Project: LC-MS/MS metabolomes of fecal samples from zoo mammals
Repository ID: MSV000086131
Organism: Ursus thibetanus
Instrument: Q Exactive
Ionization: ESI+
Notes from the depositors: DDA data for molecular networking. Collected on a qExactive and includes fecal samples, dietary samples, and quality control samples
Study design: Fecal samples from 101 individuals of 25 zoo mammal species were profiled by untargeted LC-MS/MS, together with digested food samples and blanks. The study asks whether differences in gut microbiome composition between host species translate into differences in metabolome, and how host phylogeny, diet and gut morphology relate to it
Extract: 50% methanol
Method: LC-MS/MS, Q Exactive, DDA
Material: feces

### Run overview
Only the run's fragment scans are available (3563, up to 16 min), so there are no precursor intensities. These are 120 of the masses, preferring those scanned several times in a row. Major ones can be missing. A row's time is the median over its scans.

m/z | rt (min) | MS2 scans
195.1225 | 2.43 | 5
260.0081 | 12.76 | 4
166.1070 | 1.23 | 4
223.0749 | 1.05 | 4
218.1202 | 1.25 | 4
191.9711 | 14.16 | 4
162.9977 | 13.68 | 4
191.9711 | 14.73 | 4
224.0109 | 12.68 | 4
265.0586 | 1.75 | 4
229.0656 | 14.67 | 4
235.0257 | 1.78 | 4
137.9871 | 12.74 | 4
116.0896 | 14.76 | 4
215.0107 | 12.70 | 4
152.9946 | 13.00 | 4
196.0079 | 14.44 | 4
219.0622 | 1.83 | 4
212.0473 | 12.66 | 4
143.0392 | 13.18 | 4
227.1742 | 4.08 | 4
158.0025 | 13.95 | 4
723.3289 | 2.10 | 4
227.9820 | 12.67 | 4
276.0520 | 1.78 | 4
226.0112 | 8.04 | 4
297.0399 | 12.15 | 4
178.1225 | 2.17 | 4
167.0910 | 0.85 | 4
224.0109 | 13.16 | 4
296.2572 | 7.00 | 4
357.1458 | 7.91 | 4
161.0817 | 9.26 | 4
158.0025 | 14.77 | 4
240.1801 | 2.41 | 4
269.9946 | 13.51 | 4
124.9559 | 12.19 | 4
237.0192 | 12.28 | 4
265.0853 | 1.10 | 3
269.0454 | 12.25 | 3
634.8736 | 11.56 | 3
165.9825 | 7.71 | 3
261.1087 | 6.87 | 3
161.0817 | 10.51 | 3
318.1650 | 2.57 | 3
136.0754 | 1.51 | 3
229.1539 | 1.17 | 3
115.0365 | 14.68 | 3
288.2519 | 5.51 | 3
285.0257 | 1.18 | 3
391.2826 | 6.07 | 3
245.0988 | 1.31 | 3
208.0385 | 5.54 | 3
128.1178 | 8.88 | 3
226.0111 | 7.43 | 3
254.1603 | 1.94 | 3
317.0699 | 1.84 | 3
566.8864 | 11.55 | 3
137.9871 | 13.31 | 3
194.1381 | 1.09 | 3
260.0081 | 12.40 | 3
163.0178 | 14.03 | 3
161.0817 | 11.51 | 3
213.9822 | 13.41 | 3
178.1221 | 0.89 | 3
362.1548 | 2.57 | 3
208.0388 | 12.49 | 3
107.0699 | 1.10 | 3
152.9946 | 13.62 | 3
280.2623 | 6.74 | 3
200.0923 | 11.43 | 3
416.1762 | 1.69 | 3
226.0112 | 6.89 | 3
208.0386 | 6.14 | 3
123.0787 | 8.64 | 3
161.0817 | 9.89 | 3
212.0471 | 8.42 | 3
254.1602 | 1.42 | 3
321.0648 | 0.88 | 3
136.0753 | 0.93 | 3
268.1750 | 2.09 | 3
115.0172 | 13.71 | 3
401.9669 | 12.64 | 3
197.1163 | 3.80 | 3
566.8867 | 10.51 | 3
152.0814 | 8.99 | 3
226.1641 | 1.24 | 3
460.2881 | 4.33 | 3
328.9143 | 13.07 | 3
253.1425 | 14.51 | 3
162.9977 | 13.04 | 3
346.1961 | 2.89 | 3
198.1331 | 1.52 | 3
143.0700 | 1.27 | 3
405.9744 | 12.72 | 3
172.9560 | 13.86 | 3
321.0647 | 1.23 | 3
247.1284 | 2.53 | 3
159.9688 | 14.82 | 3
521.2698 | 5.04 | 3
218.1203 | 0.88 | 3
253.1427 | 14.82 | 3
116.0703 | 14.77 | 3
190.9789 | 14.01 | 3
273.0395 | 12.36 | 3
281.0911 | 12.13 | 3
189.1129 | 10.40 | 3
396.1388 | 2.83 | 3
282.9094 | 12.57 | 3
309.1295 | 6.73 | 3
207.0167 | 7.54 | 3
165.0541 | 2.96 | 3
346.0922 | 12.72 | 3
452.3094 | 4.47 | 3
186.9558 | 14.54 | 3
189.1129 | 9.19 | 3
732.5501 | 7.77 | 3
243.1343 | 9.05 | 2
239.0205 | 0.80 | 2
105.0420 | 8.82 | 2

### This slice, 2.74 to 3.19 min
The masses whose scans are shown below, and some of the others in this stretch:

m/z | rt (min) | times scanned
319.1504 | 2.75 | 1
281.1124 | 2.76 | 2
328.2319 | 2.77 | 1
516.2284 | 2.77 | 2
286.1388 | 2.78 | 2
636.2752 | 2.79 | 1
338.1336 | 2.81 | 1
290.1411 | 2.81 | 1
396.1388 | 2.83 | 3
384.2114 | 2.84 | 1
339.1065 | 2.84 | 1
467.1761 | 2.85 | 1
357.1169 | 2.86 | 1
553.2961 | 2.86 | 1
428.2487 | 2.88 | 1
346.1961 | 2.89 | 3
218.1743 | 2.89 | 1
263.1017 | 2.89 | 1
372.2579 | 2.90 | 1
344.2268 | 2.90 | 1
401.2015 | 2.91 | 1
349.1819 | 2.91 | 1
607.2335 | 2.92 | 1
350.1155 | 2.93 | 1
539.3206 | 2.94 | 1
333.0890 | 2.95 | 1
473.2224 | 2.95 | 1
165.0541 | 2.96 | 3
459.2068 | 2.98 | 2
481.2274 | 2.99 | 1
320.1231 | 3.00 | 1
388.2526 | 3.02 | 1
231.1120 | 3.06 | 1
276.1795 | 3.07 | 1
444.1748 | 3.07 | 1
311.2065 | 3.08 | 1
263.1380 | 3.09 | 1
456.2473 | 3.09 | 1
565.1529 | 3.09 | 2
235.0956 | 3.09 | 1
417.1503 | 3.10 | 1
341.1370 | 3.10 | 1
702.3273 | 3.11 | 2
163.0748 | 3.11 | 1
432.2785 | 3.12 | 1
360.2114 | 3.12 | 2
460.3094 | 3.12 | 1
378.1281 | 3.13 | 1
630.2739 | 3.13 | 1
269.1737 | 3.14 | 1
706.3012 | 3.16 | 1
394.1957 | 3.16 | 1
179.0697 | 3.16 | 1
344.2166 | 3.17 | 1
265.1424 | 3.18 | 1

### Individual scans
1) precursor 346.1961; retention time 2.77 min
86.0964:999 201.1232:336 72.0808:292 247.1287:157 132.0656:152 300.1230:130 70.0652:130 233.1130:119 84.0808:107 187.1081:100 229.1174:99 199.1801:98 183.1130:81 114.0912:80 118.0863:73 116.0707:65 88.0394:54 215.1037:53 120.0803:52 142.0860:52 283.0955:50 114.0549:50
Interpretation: Ion C15H28N3O6+, likely [M+H]+ of C15H27N3O6; structure open. Class: Polypeptides.
Structure candidates for C15H27N3O6 [M+H]+, most likely first:
- 48% Ile-Asp-Val, CCC(C)C(N)C(=O)NC(CC(=O)O)C(=O)NC(C(=O)O)C(C)C
- 17% Leu-Asp-Val, CC(C)CC(N)C(=O)NC(CC(=O)O)C(=O)NC(C(=O)O)C(C)C
- 35% something else
Peak formulas, by exact mass:
- m/z 70.0652 C4H8N+
- m/z 72.0808 C4H10N+
- m/z 84.0808 C5H10N+
- m/z 86.0964 C5H12N+
- m/z 88.0394 C3H6NO2+
- m/z 114.0549 C5H8NO2+
- m/z 114.0912 C6H12NO+
- m/z 116.0707 C5H10NO2+
- m/z 118.0863 C5H12NO2+
- m/z 120.0803 C8H10N+
- m/z 132.0656 C5H10NO3+
- m/z 142.0860 C7H12NO2+
- m/z 183.1130 C9H15N2O2+
- m/z 187.1081 C8H15N2O3+
- m/z 199.1801 C11H23N2O+
- m/z 201.1232 C9H17N2O3+
- m/z 229.1174 C10H17N2O4+
- m/z 233.1130 C9H17N2O5+
- m/z 247.1287 C10H19N2O5+

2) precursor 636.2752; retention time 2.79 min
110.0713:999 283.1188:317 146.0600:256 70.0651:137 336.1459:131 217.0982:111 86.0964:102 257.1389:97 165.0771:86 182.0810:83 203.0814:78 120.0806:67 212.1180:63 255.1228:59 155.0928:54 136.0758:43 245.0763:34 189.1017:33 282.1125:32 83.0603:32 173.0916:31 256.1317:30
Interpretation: Best ion formula, uncertain: C31H38N7O8+.
Peak formulas, by exact mass:
- m/z 70.0651 C4H8N+
- m/z 86.0964 C5H12N+
- m/z 110.0713 C5H8N3+
- m/z 120.0806 C8H10N+
- m/z 136.0758 C8H10NO+
- m/z 146.0600 C9H8NO+
- m/z 155.0928 C6H11N4O+
- m/z 165.0771 C7H9N4O+
- m/z 182.0810 C9H12NO3+
- m/z 203.0814 C11H11N2O2+
- m/z 212.1180 C13H14N3+
- m/z 283.1188 C15H15N4O2+
- m/z 336.1459 C18H18N5O2+

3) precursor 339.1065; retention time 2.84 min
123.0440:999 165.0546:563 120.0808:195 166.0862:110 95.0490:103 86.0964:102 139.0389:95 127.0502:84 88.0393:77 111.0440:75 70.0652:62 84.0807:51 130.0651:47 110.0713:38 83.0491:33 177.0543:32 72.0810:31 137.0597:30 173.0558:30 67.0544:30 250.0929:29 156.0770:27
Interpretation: Fragments with one fitting formula: 139.0389 C7H7O3+, 127.0502 C5H7N2O2+, 123.0440 C7H7O2+, 120.0808 C8H10N+, 111.0440 C6H7O2+, 95.0490 C6H7O+, 88.0393 C3H6NO2+, 86.0964 C5H12N+, 84.0807 C5H10N+, 70.0652 C4H8N+. No confident formula. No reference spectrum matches.

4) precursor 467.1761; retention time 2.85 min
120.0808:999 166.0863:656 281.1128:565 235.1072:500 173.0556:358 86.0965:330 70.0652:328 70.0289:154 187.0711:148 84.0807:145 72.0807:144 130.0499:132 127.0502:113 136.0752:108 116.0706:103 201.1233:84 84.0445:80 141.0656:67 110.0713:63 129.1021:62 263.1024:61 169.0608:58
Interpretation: Ion C20H27N4O9+, likely [M+H]+ of C20H26N4O9; structure open.
Structure candidates for C20H26N4O9 [M+H]+, most likely first:
- 4% NC(CCC(=O)O)C(=O)NCC(=O)NC(CC(=O)O)C(=O)NC(Cc1ccccc1)C(=O)O (in silico)
- 3% CC(NC(=O)C(N)CC(=O)O)C(=O)NC(CC(=O)O)C(=O)NC(Cc1ccccc1)C(=O)O (in silico)
- 3% CC(N)C(=O)NC(CC(=O)O)C(=O)NC(CC(=O)O)C(=O)NC(Cc1ccccc1)C(=O)O (in silico)
- 90% something else
Peak formulas, by exact mass:
- m/z 70.0289 C3H4NO+
- m/z 70.0652 C4H8N+
- m/z 72.0807 C4H10N+
- m/z 84.0445 C4H6NO+
- m/z 84.0807 C5H10N+
- m/z 86.0965 C5H12N+
- m/z 110.0713 C5H8N3+
- m/z 116.0706 C5H10NO2+
- m/z 120.0808 C8H10N+
- m/z 127.0502 C5H7N2O2+
- m/z 129.1021 C6H13N2O+
- m/z 130.0499 C5H8NO3+
- m/z 136.0752 C8H10NO+
- m/z 141.0656 C6H9N2O2+
- m/z 166.0863 C9H12NO2+
- m/z 169.0608 C7H9N2O3+
- m/z 173.0556 C6H9N2O4+
- m/z 187.0711 C7H11N2O4+
- m/z 201.1233 C9H17N2O3+
- m/z 235.1072 C12H15N2O3+
- m/z 263.1024 C13H15N2O4+
- m/z 281.1128 C13H17N2O5+

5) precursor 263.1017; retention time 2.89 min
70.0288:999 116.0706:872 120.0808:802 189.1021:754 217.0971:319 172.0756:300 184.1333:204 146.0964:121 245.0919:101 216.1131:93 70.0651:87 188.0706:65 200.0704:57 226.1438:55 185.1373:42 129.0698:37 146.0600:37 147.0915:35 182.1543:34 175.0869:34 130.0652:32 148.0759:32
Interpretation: Ion C13H15N2O4+, likely [M+H]+ of C13H14N2O4; structure open. Class: Carboxylic acids and derivatives.
Structure candidates, most likely first:
- 33% O=C(O)CC1NC(=O)C(Cc2ccccc2)NC1=O as [M+H]+
- 6% 5-benzyl-1-methyl-3,6-dioxopiperazine-2-carboxylic acid, CN1C(=O)C(Cc2ccccc2)NC(=O)C1C(=O)O as [M+H]+
- 6% Asp-Phe, NC(CC(=O)O)C(=O)NC(Cc1ccccc1)C(=O)O as [M+H-H2O]+
- 5% 6-amino-3-benzyl-1,4-oxazocane-2,5,8-trione, NC1CC(=O)OC(=O)C(Cc2ccccc2)NC1=O as [M+H]+
- 50% something else
Peak formulas, by exact mass:
- m/z 70.0288 C3H4NO+
- m/z 70.0651 C4H8N+
- m/z 116.0706 C5H10NO2+
- m/z 120.0808 C8H10N+
- m/z 146.0964 C10H12N+
- m/z 172.0756 C11H10NO+
- m/z 188.0706 C11H10NO2+
- m/z 189.1021 C11H13N2O+
- m/z 200.0704 C12H10NO2+
- m/z 217.0971 C12H13N2O2+
- m/z 245.0919 C13H13N2O3+

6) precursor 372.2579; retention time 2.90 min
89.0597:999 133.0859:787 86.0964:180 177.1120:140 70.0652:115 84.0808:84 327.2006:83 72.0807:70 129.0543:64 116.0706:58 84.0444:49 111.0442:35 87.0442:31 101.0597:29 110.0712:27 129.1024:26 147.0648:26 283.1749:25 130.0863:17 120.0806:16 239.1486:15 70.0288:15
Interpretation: Ion C16H38NO8+, likely [M+NH4]+ of C16H34O8; structure open. Class: Organooxygen compounds.
Structure candidates for C16H34O8 [M+NH4]+, most likely first:
- 8% COCCOCCOCCOCCOCCOCCOCCOC
- 6% CC(O)COC(C)COCCOCCOCCOCCOCCO (in silico)
- 4% OCCCOCCOCCOCCOCCOCCOCCCO
- 82% something else
Peak formulas, by exact mass:
- m/z 89.0597 C4H9O2+
- m/z 129.0543 C6H9O3+
- m/z 133.0859 C6H13O3+
- m/z 177.1120 C8H17O4+
- m/z 327.2006 C14H31O8+

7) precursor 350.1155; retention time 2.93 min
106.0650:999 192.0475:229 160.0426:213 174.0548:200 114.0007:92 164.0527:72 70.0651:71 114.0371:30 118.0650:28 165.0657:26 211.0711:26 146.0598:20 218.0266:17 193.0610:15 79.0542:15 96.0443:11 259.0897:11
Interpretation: [M+H]+ of Ampicillin (C16H19N3O4S); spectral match. CC1(C)SC2C(NC(=O)C(N)c3ccccc3)C(=O)N2C1C(=O)O Regioisomers cannot be ruled out by MS2.
Peak formulas, by exact mass:
- m/z 70.0651 C4H8N+
- m/z 79.0542 C6H7+
- m/z 96.0443 C5H6NO+
- m/z 106.0650 C7H8N+
- m/z 114.0007 C4H4NOS+
- m/z 114.0371 C5H8NS+
- m/z 118.0650 C8H8N+
- m/z 146.0598 C9H8NO+
- m/z 160.0426 C6H10NO2S+
- m/z 164.0527 C9H10NS+
- m/z 165.0657 C8H9N2O2+
- m/z 174.0548 C10H8NO2+
- m/z 192.0475 C10H10NOS+
- m/z 193.0610 C9H9N2O3+
- m/z 211.0711 C9H11N2O4+
- m/z 218.0266 C11H8NO2S+
- m/z 259.0897 C14H15N2OS+

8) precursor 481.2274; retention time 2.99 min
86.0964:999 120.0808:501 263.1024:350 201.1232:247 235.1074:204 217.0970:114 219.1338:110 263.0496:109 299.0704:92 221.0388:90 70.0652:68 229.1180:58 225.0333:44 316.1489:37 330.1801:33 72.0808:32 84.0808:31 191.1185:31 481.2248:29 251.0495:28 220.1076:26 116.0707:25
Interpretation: Ion C22H33N4O8+, likely [M+H]+ of C22H32N4O8; structure open. Class: Polypeptides.
Structure candidates for C22H32N4O8 [M+H]+, most likely first:
- 10% CC(C)CC(NC(=O)C(CC(=O)O)NC(=O)C(N)Cc1ccccc1)C(=O)NC(CO)C(=O)O (in silico)
- 90% something else
Peak formulas, by exact mass:
- m/z 70.0652 C4H8N+
- m/z 86.0964 C5H12N+
- m/z 120.0808 C8H10N+
- m/z 201.1232 C9H17N2O3+
- m/z 217.0970 C12H13N2O2+
- m/z 219.1338 C9H19N2O4+
- m/z 229.1180 C10H17N2O4+
- m/z 235.1074 C12H15N2O3+
- m/z 263.1024 C13H15N2O4+
- m/z 481.2248 C22H33N4O8+ precursor

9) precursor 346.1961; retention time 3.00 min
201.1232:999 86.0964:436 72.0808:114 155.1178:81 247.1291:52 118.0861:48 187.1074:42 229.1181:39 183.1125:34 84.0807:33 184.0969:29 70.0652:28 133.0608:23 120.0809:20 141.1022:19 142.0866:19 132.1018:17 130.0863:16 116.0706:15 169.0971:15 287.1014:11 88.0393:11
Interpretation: Ion C15H28N3O6+, likely [M+H]+ of C15H27N3O6; structure open.
Structure candidates for C15H27N3O6 [M+H]+, most likely first:
- 14% Leu-Asp-Val, CC(C)CC(N)C(=O)NC(CC(=O)O)C(=O)NC(C(=O)O)C(C)C
- 13% Asp-Leu-Val, CC(C)CC(NC(=O)C(N)CC(=O)O)C(=O)NC(C(=O)O)C(C)C
- 8% Asp-Ile-Val, CCC(C)C(NC(=O)C(N)CC(=O)O)C(=O)NC(C(=O)O)C(C)C
- 5% Ile-Asp-Val, CCC(C)C(N)C(=O)NC(CC(=O)O)C(=O)NC(C(=O)O)C(C)C
- 60% something else
Peak formulas, by exact mass:
- m/z 72.0808 C4H10N+
- m/z 86.0964 C5H12N+
- m/z 118.0861 C5H12NO2+
- m/z 155.1178 C8H15N2O+
- m/z 187.1074 C8H15N2O3+
- m/z 201.1232 C9H17N2O3+
- m/z 247.1291 C10H19N2O5+

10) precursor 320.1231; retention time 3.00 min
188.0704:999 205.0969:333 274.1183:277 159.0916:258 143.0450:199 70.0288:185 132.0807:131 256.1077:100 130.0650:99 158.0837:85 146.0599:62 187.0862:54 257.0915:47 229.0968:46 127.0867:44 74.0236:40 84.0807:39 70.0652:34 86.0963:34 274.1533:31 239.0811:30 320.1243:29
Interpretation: [M+H]+ of C15H17N3O5; a weak lead is NC(CC(=O)NC(Cc1c[nH]c2ccccc12)C(=O)O)C(=O)O or something close to it. Class: Carboxylic acids and derivatives.
Structure candidates for C15H17N3O5 [M+H]+, most likely first:
- 40% NC(CC(=O)NC(Cc1c[nH]c2ccccc12)C(=O)O)C(=O)O
- 21% aspartyltryptophan, NC(CC(=O)O)C(=O)NC(Cc1c[nH]c2ccccc12)C(=O)O
- 39% something else
Peak formulas, by exact mass:
- m/z 70.0288 C3H4NO+
- m/z 127.0867 C6H11N2O+
- m/z 130.0650 C9H8N+
- m/z 132.0807 C9H10N+
- m/z 143.0450 C5H7N2O3+
- m/z 146.0599 C9H8NO+
- m/z 159.0916 C10H11N2+
- m/z 187.0862 C11H11N2O+
- m/z 188.0704 C11H10NO2+
- m/z 205.0969 C11H13N2O2+
- m/z 229.0968 C13H13N2O2+
- m/z 256.1077 C14H14N3O2+
- m/z 257.0915 C14H13N2O3+
- m/z 274.1183 C14H16N3O3+
- m/z 320.1243 C15H18N3O5+ precursor

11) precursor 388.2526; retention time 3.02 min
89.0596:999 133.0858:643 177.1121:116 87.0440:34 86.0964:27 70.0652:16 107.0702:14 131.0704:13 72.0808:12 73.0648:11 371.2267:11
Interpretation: Best structure, with high confidence: Octaethylene glycol, OCCOCCOCCOCCOCCOCCOCCOCCO (C16H34O9, [M+NH4]+). Class: Organooxygen compounds.
Structure candidates for C16H34O9 [M+NH4]+, most likely first:
- 91% Octaethylene glycol, OCCOCCOCCOCCOCCOCCOCCOCCO
- 9% something else
Peak formulas, by exact mass:
- m/z 89.0596 C4H9O2+
- m/z 133.0858 C6H13O3+
- m/z 177.1121 C8H17O4+

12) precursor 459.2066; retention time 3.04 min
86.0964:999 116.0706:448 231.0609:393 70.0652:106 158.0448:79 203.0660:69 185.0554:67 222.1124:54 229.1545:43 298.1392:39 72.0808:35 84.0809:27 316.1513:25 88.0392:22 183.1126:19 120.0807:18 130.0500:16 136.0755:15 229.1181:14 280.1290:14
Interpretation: Ion C19H31N4O9+, likely [M+H]+ of C19H30N4O9; structure open. Class: Polypeptides.
Structure candidates for C19H30N4O9 [M+H]+, most likely first:
- 5% CC(C)CC(NC(=O)C(CC(=O)O)NC(=O)C(N)CC(=O)O)C(=O)N1CCCC1C(=O)O (in silico)
- 5% CCC(C)C(NC(=O)C(CC(=O)O)NC(=O)C(N)CC(=O)O)C(=O)N1CCCC1C(=O)O (in silico)
- 90% something else
Peak formulas, by exact mass:
- m/z 70.0652 C4H8N+
- m/z 86.0964 C5H12N+
- m/z 116.0706 C5H10NO2+
- m/z 158.0448 C6H8NO4+
- m/z 185.0554 C7H9N2O4+
- m/z 203.0660 C7H11N2O5+
- m/z 222.1124 C12H16NO3+
- m/z 229.1545 C11H21N2O3+
- m/z 231.0609 C8H11N2O6+

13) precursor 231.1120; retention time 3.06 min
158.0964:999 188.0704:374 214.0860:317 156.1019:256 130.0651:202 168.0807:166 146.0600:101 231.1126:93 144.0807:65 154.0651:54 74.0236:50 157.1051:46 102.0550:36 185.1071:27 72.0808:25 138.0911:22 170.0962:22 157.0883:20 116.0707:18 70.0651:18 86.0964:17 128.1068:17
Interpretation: Putatively Tetrahydroharman-3-carboxylic acid (C13H14N2O2, [M+H]+): CC1NC(C(=O)O)Cc2c1[nH]c1ccccc21 No standard was run, so an isomer is possible. Class: Harmala alkaloids.
Peak formulas, by exact mass:
- m/z 74.0236 C2H4NO2+
- m/z 102.0550 C4H8NO2+
- m/z 130.0651 C9H8N+ indolylmethyl (quinolinium)
- m/z 144.0807 C10H10N+
- m/z 146.0600 C9H8NO+
- m/z 154.0651 C11H8N+
- m/z 158.0964 C11H12N+
- m/z 168.0807 C12H10N+
- m/z 170.0962 C12H12N+
- m/z 185.1071 C12H13N2+
- m/z 188.0704 C11H10NO2+
- m/z 214.0860 C13H12NO2+
- m/z 231.1126 C13H15N2O2+ precursor

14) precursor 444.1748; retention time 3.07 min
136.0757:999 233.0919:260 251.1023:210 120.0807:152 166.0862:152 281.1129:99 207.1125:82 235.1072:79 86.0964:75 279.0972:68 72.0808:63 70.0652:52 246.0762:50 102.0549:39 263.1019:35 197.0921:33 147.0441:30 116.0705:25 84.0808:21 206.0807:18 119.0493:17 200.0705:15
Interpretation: [M+H]+ of C22H25N3O7; probably Tyr-Asp-Phe, NC(Cc1ccc(O)cc1)C(=O)NC(CC(=O)O)C(=O)NC(Cc1ccccc1)C(=O)O or a near isomer.
Peak formulas, by exact mass:
- m/z 70.0652 C4H8N+
- m/z 72.0808 C4H10N+
- m/z 86.0964 C5H12N+
- m/z 120.0807 C8H10N+
- m/z 136.0757 C8H10NO+
- m/z 166.0862 C9H12NO2+
- m/z 207.1125 C11H15N2O2+
- m/z 233.0919 C12H13N2O3+
- m/z 235.1072 C12H15N2O3+
- m/z 246.0762 C13H12NO4+
- m/z 251.1023 C12H15N2O4+
- m/z 279.0972 C13H15N2O5+
- m/z 281.1129 C13H17N2O5+

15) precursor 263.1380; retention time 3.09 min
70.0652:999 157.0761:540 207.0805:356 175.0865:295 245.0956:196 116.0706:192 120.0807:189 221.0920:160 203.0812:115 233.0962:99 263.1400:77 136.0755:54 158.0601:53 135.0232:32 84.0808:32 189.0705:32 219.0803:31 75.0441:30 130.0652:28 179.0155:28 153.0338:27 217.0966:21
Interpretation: Best ion formula, uncertain: C14H19N2O3+.
Peak formulas, by exact mass:
- m/z 70.0652 C4H8N+
- m/z 116.0706 C5H10NO2+
- m/z 120.0807 C8H10N+
- m/z 136.0755 C8H10NO+
- m/z 157.0761 C10H9N2+
- m/z 158.0601 C10H8NO+
- m/z 175.0865 C10H11N2O+
- m/z 203.0812 C11H11N2O2+
- m/z 221.0920 C11H13N2O3+
- m/z 263.1400 C14H19N2O3+ precursor

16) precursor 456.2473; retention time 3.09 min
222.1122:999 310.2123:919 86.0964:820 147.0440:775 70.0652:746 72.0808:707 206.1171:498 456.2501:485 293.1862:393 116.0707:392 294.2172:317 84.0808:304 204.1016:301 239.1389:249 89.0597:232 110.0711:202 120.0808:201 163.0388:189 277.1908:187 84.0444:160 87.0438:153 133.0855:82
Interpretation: Ion C25H34N3O5+, likely [M+H]+ of C25H33N3O5; structure open.
Peak formulas, by exact mass:
- m/z 70.0652 C4H8N+
- m/z 72.0808 C4H10N+
- m/z 84.0444 C4H6NO+
- m/z 84.0808 C5H10N+
- m/z 86.0964 C5H12N+
- m/z 87.0438 C4H7O2+
- m/z 110.0711 C5H8N3+
- m/z 116.0707 C5H10NO2+
- m/z 120.0808 C8H10N+
- m/z 147.0440 C9H7O2+
- m/z 163.0388 C9H7O3+
- m/z 204.1016 C12H14NO2+
- m/z 206.1171 C12H16NO2+
- m/z 222.1122 C12H16NO3+
- m/z 239.1389 C12H19N2O3+
- m/z 277.1908 C16H25N2O2+
- m/z 293.1862 C16H25N2O3+
- m/z 294.2172 C16H28N3O2+
- m/z 310.2123 C16H28N3O3+
- m/z 456.2501 C25H34N3O5+ precursor

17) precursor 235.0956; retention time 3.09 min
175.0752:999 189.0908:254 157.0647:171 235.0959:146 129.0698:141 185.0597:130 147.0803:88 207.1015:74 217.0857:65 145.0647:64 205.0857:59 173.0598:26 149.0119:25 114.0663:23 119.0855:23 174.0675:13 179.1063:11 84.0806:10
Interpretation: Ion formula C13H15O4+; adduct and structure open.
Peak formulas, by exact mass:
- m/z 129.0698 C10H9+
- m/z 145.0647 C10H9O+
- m/z 147.0803 C10H11O+
- m/z 157.0647 C11H9O+
- m/z 175.0752 C11H11O2+
- m/z 185.0597 C12H9O2+
- m/z 189.0908 C12H13O2+
- m/z 205.0857 C12H13O3+
- m/z 207.1015 C12H15O3+
- m/z 217.0857 C13H13O3+
- m/z 235.0959 C13H15O4+ precursor

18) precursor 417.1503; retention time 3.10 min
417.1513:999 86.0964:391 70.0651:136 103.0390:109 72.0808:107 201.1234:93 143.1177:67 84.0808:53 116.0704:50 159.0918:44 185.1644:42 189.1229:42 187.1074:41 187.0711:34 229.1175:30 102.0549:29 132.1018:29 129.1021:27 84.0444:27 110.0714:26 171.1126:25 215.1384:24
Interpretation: Candidate ion formulas, none certain: C18H21N6O6+, score 0.60; C17H25N2O10+, score 0.12. If right, neutral C18H20N6O6, [M+H]+. Under C18H21N6O6+: fragment formulas: 229.1175 C10H17N2O4+, 187.1074 C8H15N2O3+, 187.0711 C7H11N2O4+, 171.1126 C8H15N2O2+, 159.0918 C10H11N2+, 143.1177 C7H15N2O+, 132.1018 C6H14NO2+, 129.1021 C6H13N2O+, 116.0704 C5H10NO2+, 110.0714 C5H8N3+, 103.0390 C4H7O3+, 102.0549 C4H8NO2+, 86.0964 C5H12N+, 84.0808 C5H10N+, 84.0444 C4H6NO+, 72.0808 C4H10N+, 70.0651 C4H8N+. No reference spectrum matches.

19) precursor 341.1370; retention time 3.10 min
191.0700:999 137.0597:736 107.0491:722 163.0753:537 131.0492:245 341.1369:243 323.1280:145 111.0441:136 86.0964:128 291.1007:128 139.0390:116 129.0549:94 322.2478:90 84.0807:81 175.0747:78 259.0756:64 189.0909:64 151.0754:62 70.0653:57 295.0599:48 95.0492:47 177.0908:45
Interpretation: Level 4: C20H21O5+.
Peak formulas, by exact mass:
- m/z 95.0492 C6H7O+
- m/z 107.0491 C7H7O+
- m/z 111.0441 C6H7O2+
- m/z 129.0549 C6H9O3+
- m/z 131.0492 C9H7O+
- m/z 137.0597 C8H9O2+
- m/z 139.0390 C7H7O3+
- m/z 151.0754 C9H11O2+
- m/z 163.0753 C10H11O2+
- m/z 175.0747 C11H11O2+
- m/z 177.0908 C11H13O2+
- m/z 189.0909 C12H13O2+
- m/z 191.0700 C11H11O3+
- m/z 259.0756 C18H11O2+
- m/z 291.1007 C19H15O3+
- m/z 323.1280 C20H19O4+
- m/z 341.1369 C20H21O5+ precursor

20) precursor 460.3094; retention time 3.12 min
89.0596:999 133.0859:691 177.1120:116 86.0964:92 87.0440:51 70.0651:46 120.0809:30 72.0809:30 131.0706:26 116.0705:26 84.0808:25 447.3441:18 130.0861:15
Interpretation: Ion C20H46NO10+, likely [M+NH4]+ of C20H42O10; structure open. Class: Organooxygen compounds.
Structure candidates for C20H42O10 [M+NH4]+, most likely first:
- 48% OCCOCCOCCOCCOCCCCOCCOCCOCCOCCO
- 8% PEG-10EO, CCOCCOCCOCCOCCOCCOCCOCCOCCOCCO
- 44% something else
Peak formulas, by exact mass:
- m/z 87.0440 C4H7O2+
- m/z 89.0596 C4H9O2+
- m/z 133.0859 C6H13O3+
- m/z 177.1120 C8H17O4+

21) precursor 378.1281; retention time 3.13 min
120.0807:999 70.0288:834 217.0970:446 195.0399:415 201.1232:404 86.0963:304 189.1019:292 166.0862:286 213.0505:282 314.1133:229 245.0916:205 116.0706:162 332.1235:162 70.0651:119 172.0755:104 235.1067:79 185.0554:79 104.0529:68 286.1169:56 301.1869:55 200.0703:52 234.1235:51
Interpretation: Ion C17H20N3O7+, likely [M+H]+ of C17H19N3O7; structure open.
Structure candidates for C17H19N3O7 [M+H]+, most likely first:
- 15% O=C(O)CC(NC(=O)CC1NC(=O)C(Cc2ccccc2)NC1=O)C(=O)O
- 4% O=C(O)CC1NC(=O)C(CC(=O)O)NC(=O)C(Cc2ccccc2)NC1=O (in silico)
- 81% something else
Peak formulas, by exact mass:
- m/z 70.0288 C3H4NO+
- m/z 70.0651 C4H8N+
- m/z 86.0963 C5H12N+
- m/z 116.0706 C5H10NO2+
- m/z 120.0807 C8H10N+
- m/z 166.0862 C9H12NO2+
- m/z 172.0755 C11H10NO+
- m/z 185.0554 C7H9N2O4+
- m/z 189.1019 C11H13N2O+
- m/z 195.0399 C8H7N2O4+
- m/z 200.0703 C12H10NO2+
- m/z 213.0505 C8H9N2O5+
- m/z 217.0970 C12H13N2O2+
- m/z 234.1235 C12H16N3O2+
- m/z 235.1067 C12H15N2O3+
- m/z 245.0916 C13H13N2O3+
- m/z 314.1133 C16H16N3O4+
- m/z 332.1235 C16H18N3O5+

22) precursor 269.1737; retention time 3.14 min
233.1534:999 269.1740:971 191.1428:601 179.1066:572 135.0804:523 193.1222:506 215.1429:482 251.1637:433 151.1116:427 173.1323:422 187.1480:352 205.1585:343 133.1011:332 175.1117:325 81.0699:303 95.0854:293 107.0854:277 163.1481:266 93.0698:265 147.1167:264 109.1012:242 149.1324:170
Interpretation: Ion C15H25O4+, likely [M+H]+ of C15H24O4; structure open.
Structure candidates for C15H24O4 [M+H]+, most likely first:
- 10% Deoxydihydro-artemisinin, CC1CCC2C(C)C(O)OC3OC4(C)CCC1C32O4
- 3% CC1CCC2C(C)COC3OC4(C)CCC1C32OO4
- 87% something else
Peak formulas, by exact mass:
- m/z 81.0699 C6H9+
- m/z 93.0698 C7H9+
- m/z 95.0854 C7H11+
- m/z 107.0854 C8H11+
- m/z 109.1012 C8H13+
- m/z 133.1011 C10H13+
- m/z 135.0804 C9H11O+
- m/z 147.1167 C11H15+
- m/z 149.1324 C11H17+
- m/z 151.1116 C10H15O+
- m/z 163.1481 C12H19+
- m/z 173.1323 C13H17+
- m/z 175.1117 C12H15O+
- m/z 179.1066 C11H15O2+
- m/z 187.1480 C14H19+
- m/z 191.1428 C13H19O+
- m/z 193.1222 C12H17O2+
- m/z 205.1585 C14H21O+
- m/z 215.1429 C15H19O+
- m/z 233.1534 C15H21O2+
- m/z 251.1637 C15H23O3+
- m/z 269.1740 C15H25O4+ precursor

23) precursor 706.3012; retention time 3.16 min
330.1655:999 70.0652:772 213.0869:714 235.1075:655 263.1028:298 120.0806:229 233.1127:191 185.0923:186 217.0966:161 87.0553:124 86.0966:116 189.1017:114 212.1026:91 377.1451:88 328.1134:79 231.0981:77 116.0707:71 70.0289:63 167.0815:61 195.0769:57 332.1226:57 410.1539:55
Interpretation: Ion C31H44N7O12+, likely [M+H]+ of C31H43N7O12; structure open. Class: Peptidomimetics.
Structure candidates for C31H43N7O12 [M+H]+, most likely first:
- 18% CC(C)C(NC(=O)C(CC(=O)O)NC(=O)C1CCCN1C(=O)C(CC(N)=O)NC(=O)C(Cc1ccccc1)NC(=O)C(N)CC(=O)O)C(=O)O (in silico)
- 82% something else
Peak formulas, by exact mass:
- m/z 70.0289 C3H4NO+
- m/z 70.0652 C4H8N+
- m/z 86.0966 C5H12N+
- m/z 87.0553 C3H7N2O+
- m/z 116.0707 C5H10NO2+
- m/z 120.0806 C8H10N+
- m/z 167.0815 C8H11N2O2+
- m/z 185.0923 C8H13N2O3+
- m/z 189.1017 C11H13N2O+
- m/z 195.0769 C9H11N2O3+
- m/z 212.1026 C9H14N3O3+
- m/z 213.0869 C9H13N2O4+
- m/z 217.0966 C12H13N2O2+
- m/z 233.1127 C9H17N2O5+
- m/z 235.1075 C12H15N2O3+
- m/z 328.1134 C13H18N3O7+
- m/z 330.1655 C14H24N3O6+

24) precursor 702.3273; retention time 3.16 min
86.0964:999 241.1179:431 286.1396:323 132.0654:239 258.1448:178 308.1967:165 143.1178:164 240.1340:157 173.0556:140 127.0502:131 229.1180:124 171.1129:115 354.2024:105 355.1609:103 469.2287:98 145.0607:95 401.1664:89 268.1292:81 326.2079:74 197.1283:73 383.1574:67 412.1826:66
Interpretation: Ion C29H48N7O13+, likely [M+H]+ of C29H47N7O13; structure open. Class: Carboxylic acids and derivatives.
Peak formulas, by exact mass:
- m/z 86.0964 C5H12N+
- m/z 127.0502 C5H7N2O2+
- m/z 132.0654 C5H10NO3+
- m/z 143.1178 C7H15N2O+
- m/z 145.0607 C5H9N2O3+
- m/z 171.1129 C8H15N2O2+
- m/z 173.0556 C6H9N2O4+
- m/z 197.1283 C10H17N2O2+
- m/z 229.1180 C10H17N2O4+
- m/z 240.1340 C11H18N3O3+
- m/z 241.1179 C11H17N2O4+
- m/z 258.1448 C11H20N3O4+
- m/z 286.1396 C12H20N3O5+
- m/z 308.1967 C16H26N3O3+

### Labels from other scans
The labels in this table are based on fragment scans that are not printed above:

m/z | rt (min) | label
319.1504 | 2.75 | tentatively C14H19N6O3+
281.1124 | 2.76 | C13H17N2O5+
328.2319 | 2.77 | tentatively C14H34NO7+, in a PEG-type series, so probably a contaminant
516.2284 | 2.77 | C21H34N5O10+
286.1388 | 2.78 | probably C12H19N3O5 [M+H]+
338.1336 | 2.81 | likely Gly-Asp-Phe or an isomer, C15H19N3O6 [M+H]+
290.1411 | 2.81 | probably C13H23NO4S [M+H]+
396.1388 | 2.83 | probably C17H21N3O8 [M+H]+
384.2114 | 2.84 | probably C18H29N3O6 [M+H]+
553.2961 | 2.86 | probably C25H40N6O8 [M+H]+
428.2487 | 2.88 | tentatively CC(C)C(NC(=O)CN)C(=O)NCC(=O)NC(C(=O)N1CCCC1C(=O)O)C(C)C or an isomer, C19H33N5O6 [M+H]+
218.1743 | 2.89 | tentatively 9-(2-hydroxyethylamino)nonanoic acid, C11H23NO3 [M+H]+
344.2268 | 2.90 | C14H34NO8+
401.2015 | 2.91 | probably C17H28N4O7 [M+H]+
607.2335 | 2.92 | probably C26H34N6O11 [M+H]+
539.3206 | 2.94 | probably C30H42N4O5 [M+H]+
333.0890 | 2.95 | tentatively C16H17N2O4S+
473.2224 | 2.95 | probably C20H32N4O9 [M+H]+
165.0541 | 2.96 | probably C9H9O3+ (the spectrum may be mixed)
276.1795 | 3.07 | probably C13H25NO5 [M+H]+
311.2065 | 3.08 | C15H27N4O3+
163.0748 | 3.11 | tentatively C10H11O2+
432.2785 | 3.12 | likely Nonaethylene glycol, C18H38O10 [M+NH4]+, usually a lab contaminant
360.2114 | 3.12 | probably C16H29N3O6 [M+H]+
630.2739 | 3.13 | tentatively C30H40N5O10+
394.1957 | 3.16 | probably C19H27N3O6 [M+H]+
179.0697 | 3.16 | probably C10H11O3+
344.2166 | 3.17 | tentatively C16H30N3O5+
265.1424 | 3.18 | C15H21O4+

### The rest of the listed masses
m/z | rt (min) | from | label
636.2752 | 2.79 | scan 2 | tentatively C31H38N7O8+
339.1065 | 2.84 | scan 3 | no label
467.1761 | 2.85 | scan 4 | probably C20H26N4O9 [M+H]+
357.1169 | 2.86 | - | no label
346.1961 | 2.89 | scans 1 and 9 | probably C15H27N3O6 [M+H]+
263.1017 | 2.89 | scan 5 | probably C13H14N2O4 [M+H]+
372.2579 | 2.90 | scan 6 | probably C16H34O8 [M+NH4]+, in a PEG-type series, so probably a contaminant
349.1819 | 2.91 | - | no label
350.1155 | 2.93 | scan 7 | putatively Ampicillin, C16H19N3O4S [M+H]+
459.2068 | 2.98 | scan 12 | probably C19H30N4O9 [M+H]+
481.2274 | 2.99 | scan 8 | probably C22H32N4O8 [M+H]+
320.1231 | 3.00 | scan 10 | tentatively NC(CC(=O)NC(Cc1c[nH]c2ccccc12)C(=O)O)C(=O)O or an isomer, C15H17N3O5 [M+H]+
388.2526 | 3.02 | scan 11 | Octaethylene glycol, C16H34O9 [M+NH4]+, usually a lab contaminant
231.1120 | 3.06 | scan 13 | putatively Tetrahydroharman-3-carboxylic acid, C13H14N2O2 [M+H]+
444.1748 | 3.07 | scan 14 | likely Tyr-Asp-Phe or an isomer, C22H25N3O7 [M+H]+
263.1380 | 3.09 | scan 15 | tentatively C14H19N2O3+
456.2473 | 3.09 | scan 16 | probably C25H33N3O5 [M+H]+
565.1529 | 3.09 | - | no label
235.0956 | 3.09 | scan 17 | C13H15O4+
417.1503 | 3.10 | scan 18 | no label
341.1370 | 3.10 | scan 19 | C20H21O5+
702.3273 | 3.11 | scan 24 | probably C29H47N7O13 [M+H]+
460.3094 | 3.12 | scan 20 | probably C20H42O10 [M+NH4]+, in a PEG-type series, so probably a contaminant
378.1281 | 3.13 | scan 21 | probably C17H19N3O7 [M+H]+
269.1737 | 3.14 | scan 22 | probably C15H24O4 [M+H]+
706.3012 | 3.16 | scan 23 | probably C31H43N7O12 [M+H]+